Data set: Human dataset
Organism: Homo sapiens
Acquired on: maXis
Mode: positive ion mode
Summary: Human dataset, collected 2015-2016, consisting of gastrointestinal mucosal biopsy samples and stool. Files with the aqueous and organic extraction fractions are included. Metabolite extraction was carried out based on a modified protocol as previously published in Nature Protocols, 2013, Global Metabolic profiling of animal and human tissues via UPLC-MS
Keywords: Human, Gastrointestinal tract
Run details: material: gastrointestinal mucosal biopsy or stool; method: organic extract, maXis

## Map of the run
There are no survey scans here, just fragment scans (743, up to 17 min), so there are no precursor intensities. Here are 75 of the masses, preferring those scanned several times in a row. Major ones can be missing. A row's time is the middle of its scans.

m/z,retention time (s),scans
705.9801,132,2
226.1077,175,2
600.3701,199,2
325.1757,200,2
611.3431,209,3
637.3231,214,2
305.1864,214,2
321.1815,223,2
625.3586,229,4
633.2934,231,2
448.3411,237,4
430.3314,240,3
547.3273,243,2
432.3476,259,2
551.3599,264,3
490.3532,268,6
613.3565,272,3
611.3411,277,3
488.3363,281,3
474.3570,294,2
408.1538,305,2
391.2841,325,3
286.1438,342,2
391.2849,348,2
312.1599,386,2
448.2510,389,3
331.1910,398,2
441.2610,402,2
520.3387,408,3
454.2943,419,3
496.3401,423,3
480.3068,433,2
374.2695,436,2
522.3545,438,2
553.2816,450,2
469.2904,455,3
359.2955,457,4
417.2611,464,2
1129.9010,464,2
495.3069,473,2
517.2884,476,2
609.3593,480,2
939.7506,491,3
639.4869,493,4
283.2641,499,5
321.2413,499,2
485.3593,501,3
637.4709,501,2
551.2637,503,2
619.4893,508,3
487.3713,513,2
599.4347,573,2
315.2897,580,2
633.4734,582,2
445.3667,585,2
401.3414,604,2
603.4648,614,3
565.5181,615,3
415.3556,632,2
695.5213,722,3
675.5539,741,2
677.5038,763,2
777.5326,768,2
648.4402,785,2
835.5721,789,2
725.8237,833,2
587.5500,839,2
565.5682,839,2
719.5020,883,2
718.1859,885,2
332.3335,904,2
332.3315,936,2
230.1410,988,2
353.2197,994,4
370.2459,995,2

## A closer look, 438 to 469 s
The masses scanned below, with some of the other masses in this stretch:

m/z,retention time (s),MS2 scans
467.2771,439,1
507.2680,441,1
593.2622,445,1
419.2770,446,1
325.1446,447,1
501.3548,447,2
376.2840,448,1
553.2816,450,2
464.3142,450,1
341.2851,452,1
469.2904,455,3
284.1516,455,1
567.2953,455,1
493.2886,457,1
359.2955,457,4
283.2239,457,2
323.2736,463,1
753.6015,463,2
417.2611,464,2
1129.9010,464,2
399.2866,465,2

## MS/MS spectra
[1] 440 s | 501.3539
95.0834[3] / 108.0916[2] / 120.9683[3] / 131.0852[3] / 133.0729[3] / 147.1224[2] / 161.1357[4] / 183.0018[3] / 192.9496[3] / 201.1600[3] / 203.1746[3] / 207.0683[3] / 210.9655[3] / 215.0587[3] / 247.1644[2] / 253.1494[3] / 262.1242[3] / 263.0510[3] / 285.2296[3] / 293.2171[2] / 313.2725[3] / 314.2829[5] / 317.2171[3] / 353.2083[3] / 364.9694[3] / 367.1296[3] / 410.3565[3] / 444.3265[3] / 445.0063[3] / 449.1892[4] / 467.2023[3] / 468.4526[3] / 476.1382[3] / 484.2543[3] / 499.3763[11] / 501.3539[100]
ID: Low-mass fragments fit 147.1224 C5H15N4O+, 131.0852 C10H11+. No formula scored well. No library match.

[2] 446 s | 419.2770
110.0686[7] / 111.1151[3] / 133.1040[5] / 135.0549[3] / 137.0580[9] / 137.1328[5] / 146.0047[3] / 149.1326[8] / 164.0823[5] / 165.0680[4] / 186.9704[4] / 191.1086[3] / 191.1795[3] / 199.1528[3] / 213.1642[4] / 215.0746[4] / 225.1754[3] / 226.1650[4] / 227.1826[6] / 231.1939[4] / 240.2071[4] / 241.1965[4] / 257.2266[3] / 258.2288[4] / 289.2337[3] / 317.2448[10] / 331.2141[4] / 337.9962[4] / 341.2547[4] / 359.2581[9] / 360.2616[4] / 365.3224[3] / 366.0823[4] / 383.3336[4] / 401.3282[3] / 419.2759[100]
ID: Tentative composition C25H39O5+.

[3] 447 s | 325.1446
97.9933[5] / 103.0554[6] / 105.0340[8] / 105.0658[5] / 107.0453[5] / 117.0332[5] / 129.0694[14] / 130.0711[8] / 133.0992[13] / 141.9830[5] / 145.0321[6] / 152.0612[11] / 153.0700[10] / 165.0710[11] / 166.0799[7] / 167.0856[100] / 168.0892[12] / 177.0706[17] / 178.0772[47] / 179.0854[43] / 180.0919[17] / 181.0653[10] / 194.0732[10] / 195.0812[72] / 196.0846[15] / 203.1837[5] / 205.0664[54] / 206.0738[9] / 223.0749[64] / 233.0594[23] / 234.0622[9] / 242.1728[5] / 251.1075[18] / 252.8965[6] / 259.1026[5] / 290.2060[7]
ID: C20H21O4+; most likely C20H20O4 as [M+H]+. No structure assigned. (p = 0.84).
Structure candidates for C20H20O4 [M+H]+, most likely first:
  diethyl (E)-2,3-diphenylbut-2-enedioate, CCOC(=O)C(=C(C(=O)OCC)c1ccccc1)c1ccccc1, p=0.34
  something else, p=0.66
Peak assignments:
  251.1075: C17H15O2+ (loss of C3H6O2)
  223.0749: C15H11O2+ (loss of C5H10O2)
  195.0812: C14H11O+ (loss of C6H10O3)
  181.0653: C13H9O+ (loss of C7H12O3)
  179.0854: C14H11+ (loss of C6H10O4)
  177.0706: C14H9+ (loss of C6H12O4)
  167.0856: C13H11+ (loss of C7H10O4)
  153.0700: C12H9+ (loss of C8H12O4)
  129.0694: C10H9+ (loss of C10H12O4)
  117.0332: C8H5O+
  105.0340: C7H5O+

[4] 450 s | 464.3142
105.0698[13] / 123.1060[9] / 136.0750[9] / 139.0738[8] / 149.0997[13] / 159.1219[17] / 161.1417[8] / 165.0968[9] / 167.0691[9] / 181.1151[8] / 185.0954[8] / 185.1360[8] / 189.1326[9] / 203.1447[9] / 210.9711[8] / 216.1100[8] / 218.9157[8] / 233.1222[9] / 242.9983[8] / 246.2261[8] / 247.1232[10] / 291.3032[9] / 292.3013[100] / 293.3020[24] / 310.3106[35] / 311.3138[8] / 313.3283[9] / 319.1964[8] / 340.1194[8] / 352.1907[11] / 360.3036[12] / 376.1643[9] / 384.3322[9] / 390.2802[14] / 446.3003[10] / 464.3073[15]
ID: Tentative composition C23H47NO6P+.

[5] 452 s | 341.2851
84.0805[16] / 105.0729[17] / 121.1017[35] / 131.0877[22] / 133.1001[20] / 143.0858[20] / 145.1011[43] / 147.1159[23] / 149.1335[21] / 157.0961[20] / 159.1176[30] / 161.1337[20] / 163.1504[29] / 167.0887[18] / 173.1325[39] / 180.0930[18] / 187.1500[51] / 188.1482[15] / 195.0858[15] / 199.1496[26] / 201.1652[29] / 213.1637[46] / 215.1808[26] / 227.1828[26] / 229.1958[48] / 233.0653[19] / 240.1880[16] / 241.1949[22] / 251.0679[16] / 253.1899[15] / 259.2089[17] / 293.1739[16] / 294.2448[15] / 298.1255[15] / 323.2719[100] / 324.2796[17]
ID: Low-mass fragments fit 173.1325 C13H17+, 145.1011 C11H13+, 143.0858 C11H11+, 121.1017 C9H13+, 84.0805 C5H10N+. Often a marker: 84.0805 (lysine or pipecolate immonium); isomers are possible. No formula scored well. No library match.

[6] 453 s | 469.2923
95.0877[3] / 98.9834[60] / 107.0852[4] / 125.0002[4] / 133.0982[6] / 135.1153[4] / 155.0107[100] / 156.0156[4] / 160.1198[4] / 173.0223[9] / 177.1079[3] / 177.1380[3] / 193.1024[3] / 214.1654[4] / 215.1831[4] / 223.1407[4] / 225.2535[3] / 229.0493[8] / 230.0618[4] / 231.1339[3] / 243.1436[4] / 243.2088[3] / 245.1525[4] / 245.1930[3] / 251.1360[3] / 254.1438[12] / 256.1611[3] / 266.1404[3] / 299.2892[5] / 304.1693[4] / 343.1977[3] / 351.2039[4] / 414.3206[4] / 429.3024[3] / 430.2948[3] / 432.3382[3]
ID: A weak lead: LPG O-16:1, C22H45O8P, [M+H]+. (p = 0.64).
Peak assignments:
  155.0107: C3H8O5P+
  125.0002: C2H6O4P+
  107.0852: C8H11+
  98.9834: H4O4P+

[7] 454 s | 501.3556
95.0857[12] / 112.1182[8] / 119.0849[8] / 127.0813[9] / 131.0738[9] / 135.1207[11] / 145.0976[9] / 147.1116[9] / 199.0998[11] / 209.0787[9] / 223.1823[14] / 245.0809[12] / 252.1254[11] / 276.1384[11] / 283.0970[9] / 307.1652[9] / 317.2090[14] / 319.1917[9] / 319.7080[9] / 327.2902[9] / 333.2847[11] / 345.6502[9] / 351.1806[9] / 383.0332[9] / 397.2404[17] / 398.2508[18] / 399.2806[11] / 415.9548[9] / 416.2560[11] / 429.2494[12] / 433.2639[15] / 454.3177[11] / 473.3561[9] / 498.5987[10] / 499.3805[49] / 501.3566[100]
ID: Low-mass fragments fit 147.1116 C6H15N2O2+, 119.0849 C9H11+, 95.0857 C7H11+. No formula scored well. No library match.

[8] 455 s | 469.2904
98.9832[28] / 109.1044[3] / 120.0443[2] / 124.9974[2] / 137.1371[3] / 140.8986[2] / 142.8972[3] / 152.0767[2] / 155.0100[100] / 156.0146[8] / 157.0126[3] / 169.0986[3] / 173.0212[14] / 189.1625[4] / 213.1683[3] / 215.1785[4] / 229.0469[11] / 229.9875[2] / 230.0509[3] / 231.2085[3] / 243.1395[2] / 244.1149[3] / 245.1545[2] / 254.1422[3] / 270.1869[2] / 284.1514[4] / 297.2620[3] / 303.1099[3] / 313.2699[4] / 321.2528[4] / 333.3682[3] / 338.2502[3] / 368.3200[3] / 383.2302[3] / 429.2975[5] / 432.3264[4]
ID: A weak lead: LPG O-16:1, C22H45O8P, [M+H]+. (p = 0.64).
Peak assignments:
  189.1625: C14H21+
  155.0100: C3H8O5P+
  98.9832: H4O4P+

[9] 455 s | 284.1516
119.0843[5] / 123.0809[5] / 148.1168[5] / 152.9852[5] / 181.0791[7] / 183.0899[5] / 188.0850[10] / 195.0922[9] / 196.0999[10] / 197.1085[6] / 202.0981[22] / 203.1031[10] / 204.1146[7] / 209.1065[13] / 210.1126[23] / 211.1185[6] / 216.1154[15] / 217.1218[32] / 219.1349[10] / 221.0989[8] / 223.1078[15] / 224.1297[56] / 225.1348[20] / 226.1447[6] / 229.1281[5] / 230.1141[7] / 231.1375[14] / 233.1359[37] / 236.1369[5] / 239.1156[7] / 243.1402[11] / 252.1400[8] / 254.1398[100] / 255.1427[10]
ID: Mass differences fit CH2O to 254.1398, C2H4O2 to 224.1297. Low-mass fragments fit 123.0809 C8H11O+. No formula scored well. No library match.

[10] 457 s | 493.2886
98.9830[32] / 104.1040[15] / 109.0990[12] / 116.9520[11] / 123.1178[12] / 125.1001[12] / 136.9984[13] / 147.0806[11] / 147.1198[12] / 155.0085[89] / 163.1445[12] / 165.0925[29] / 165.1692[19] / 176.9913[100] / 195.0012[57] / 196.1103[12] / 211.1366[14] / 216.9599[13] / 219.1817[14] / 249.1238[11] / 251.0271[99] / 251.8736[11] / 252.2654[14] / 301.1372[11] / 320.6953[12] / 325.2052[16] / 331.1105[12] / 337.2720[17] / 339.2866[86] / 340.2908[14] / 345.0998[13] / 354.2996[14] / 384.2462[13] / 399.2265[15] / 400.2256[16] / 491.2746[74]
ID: Tentative composition C22H47NaO8P+. Another ion of the same compound would help confirm this. (p = 0.57).
Peak assignments:
  251.0271: C6H13NaO7P+
  195.0012: C3H9NaO6P+
  176.9913: C3H7NaO5P+
  147.0806: C10H11O+

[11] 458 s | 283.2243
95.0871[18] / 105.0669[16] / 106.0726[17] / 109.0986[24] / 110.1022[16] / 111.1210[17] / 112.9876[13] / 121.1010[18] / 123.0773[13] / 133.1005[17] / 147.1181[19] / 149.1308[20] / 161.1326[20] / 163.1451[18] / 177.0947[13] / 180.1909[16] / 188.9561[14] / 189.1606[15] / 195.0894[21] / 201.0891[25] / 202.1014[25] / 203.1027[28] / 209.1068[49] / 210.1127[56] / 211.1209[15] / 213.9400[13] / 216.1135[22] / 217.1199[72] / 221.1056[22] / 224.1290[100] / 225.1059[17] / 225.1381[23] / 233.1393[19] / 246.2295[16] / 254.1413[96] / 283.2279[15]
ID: Low-mass fragments fit 121.1010 C9H13+. No formula scored well. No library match.

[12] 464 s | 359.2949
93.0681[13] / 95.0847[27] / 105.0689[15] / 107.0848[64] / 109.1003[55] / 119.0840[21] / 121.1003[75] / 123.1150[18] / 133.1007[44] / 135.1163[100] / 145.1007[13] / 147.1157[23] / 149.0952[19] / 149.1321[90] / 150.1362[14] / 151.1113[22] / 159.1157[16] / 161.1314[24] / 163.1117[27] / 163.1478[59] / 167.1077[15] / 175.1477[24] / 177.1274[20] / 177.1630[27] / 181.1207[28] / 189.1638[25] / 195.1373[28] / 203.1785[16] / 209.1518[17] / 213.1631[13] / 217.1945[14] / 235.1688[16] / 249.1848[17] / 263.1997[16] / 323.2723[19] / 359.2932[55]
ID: The ion is C24H39O2+. (p = 1.00). Class: Steroids and steroid derivatives.
Peak assignments:
  359.2932: precursor
  323.2723: C24H35+ (loss of 2 H2O)
  263.1997: C17H27O2+ (loss of C7H12)
  249.1848: C16H25O2+ (loss of C8H14)
  235.1688: C15H23O2+ (loss of C9H16)
  217.1945: C16H25+ (loss of C8H14O2)
  213.1631: C16H21+ (loss of C8H18O2)
  209.1518: C13H21O2+ (loss of C11H18)
  203.1785: C15H23+ (loss of C9H16O2)
  195.1373: C12H19O2+ (loss of C12H20)
  189.1638: C14H21+ (loss of C10H18O2)
  181.1207: C11H17O2+ (loss of C13H22)
  177.1630: C13H21+ (loss of C11H18O2)
  177.1274: C12H17O+ (loss of C12H22O)
  175.1477: C13H19+ (loss of C11H20O2)
  163.1478: C12H19+ (loss of C12H20O2)
  163.1117: C11H15O+ (loss of C13H24O)
  161.1314: C12H17+ (loss of C12H22O2)
  159.1157: C12H15+
  151.1113: C10H15O+
  149.1321: C11H17+
  149.0952: C10H13O+
  147.1157: C11H15+
  145.1007: C11H13+
  135.1163: C10H15+
  133.1007: C10H13+
  123.1150: C9H15+
  121.1003: C9H13+
  119.0840: C9H11+
  109.1003: C8H13+
  107.0848: C8H11+
  105.0689: C8H9+
  95.0847: C7H11+

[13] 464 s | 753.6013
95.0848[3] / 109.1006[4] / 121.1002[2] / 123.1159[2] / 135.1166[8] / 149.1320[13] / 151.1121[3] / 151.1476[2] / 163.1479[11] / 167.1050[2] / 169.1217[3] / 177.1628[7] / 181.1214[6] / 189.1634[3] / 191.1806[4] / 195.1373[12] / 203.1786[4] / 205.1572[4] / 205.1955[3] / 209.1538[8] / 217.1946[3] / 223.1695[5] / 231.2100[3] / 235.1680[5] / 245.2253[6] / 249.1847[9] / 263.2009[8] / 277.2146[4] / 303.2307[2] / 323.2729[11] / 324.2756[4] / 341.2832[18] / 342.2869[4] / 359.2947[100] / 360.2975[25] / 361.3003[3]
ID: The ion is C48H81O6+. (p = 1.00). Class: Steroids and steroid derivatives.
Peak assignments:
  359.2947: C24H39O2+
  341.2832: C24H37O+
  323.2729: C24H35+
  277.2146: C18H29O2+
  263.2009: C17H27O2+
  249.1847: C16H25O2+
  245.2253: C18H29+
  235.1680: C15H23O2+
  223.1695: C14H23O2+
  209.1538: C13H21O2+
  203.1786: C15H23+
  195.1373: C12H19O2+
  181.1214: C11H17O2+
  177.1628: C13H21+
  163.1479: C12H19+
  149.1320: C11H17+
  135.1166: C10H15+
  109.1006: C8H13+

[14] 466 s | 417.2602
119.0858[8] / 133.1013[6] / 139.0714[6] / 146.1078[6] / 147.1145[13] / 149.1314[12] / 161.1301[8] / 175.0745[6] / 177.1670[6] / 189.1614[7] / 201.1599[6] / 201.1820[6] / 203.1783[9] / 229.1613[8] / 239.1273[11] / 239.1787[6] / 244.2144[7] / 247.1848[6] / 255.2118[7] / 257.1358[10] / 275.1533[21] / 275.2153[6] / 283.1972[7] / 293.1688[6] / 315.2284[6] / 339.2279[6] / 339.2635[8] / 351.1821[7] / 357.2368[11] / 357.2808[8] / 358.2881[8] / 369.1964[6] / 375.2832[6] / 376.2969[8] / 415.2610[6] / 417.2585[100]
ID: Tentative composition C23H38NaO5+. The call may need more than this one scan. (p = 0.65).
Peak assignments:
  417.2585: precursor
  357.2368: C21H34NaO3+ (loss of C2H4O2)
  339.2635: C22H36NaO+ (loss of CH2O4)
  293.1688: C15H26NaO4+ (loss of C8H12O)
  255.2118: C19H27+
  239.1273: C13H19O4+ (loss of C10H19NaO)
  203.1783: C15H23+
  175.0745: C11H11O2+
  149.1314: C11H17+
  139.0714: C6H12NaO2+
  133.1013: C10H13+
  119.0858: C9H11+

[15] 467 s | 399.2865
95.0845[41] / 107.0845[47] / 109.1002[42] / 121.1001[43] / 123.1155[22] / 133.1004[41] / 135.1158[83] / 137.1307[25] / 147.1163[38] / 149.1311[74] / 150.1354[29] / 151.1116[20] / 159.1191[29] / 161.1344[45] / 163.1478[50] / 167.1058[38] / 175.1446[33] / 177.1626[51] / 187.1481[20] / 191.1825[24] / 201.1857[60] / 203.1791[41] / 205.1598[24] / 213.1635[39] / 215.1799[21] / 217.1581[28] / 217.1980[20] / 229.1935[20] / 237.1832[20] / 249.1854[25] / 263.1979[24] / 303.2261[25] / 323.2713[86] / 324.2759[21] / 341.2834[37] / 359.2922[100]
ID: Level 3: C24H40O3 | [M+Na]+ | Lithocholic acid or isomer | C1CC2CC(O)CCC2(C)C2CCC3(C)C(C(C)CCC(=O)O)CCC3C12.
Peak assignments:
  341.2834: C24H37O+
  249.1854: C16H25O2+ (loss of C8H15NaO)
  215.1799: C16H23+ (loss of C8H17NaO3)
  213.1635: C16H21+
  203.1791: C15H23+ (loss of C9H17NaO3)
  187.1481: C14H19+
  177.1626: C13H21+
  163.1478: C12H19+
  151.1116: C10H15O+
  149.1311: C11H17+
  147.1163: C11H15+
  135.1158: C10H15+
  133.1004: C10H13+
  123.1155: C9H15+
  121.1001: C9H13+
  109.1002: C8H13+
  107.0845: C8H11+
  95.0845: C7H11+

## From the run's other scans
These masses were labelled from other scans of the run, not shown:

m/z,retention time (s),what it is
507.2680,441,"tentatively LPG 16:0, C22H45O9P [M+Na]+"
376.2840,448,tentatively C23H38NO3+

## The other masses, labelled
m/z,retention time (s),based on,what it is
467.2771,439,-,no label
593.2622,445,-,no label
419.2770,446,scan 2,tentatively C25H39O5+
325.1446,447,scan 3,probably C20H20O4 [M+H]+
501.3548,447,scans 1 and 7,no label
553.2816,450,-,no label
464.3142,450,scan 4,tentatively C23H47NO6P+
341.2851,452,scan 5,no label
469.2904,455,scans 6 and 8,"tentatively LPG O-16:1, C22H45O8P [M+H]+"
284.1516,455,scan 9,no label
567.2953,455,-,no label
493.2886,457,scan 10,tentatively C22H47NaO8P+
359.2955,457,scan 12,C24H39O2+
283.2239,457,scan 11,no label
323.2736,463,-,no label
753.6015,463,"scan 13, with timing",probably [2M+H]+ of the molecule that gives 399.2866 (tentatively Lithocholic acid or an isomer)
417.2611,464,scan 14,tentatively C23H38NaO5+
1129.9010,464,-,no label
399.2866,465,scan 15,"tentatively Lithocholic acid or an isomer, C24H40O3 [M+Na]+"

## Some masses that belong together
- At 465 s, 2 masses probably come from one molecule, tentatively Lithocholic acid or an isomer (C24H40O3): 399.2866 [M+Na]+ and 753.6015 [2M+H]+.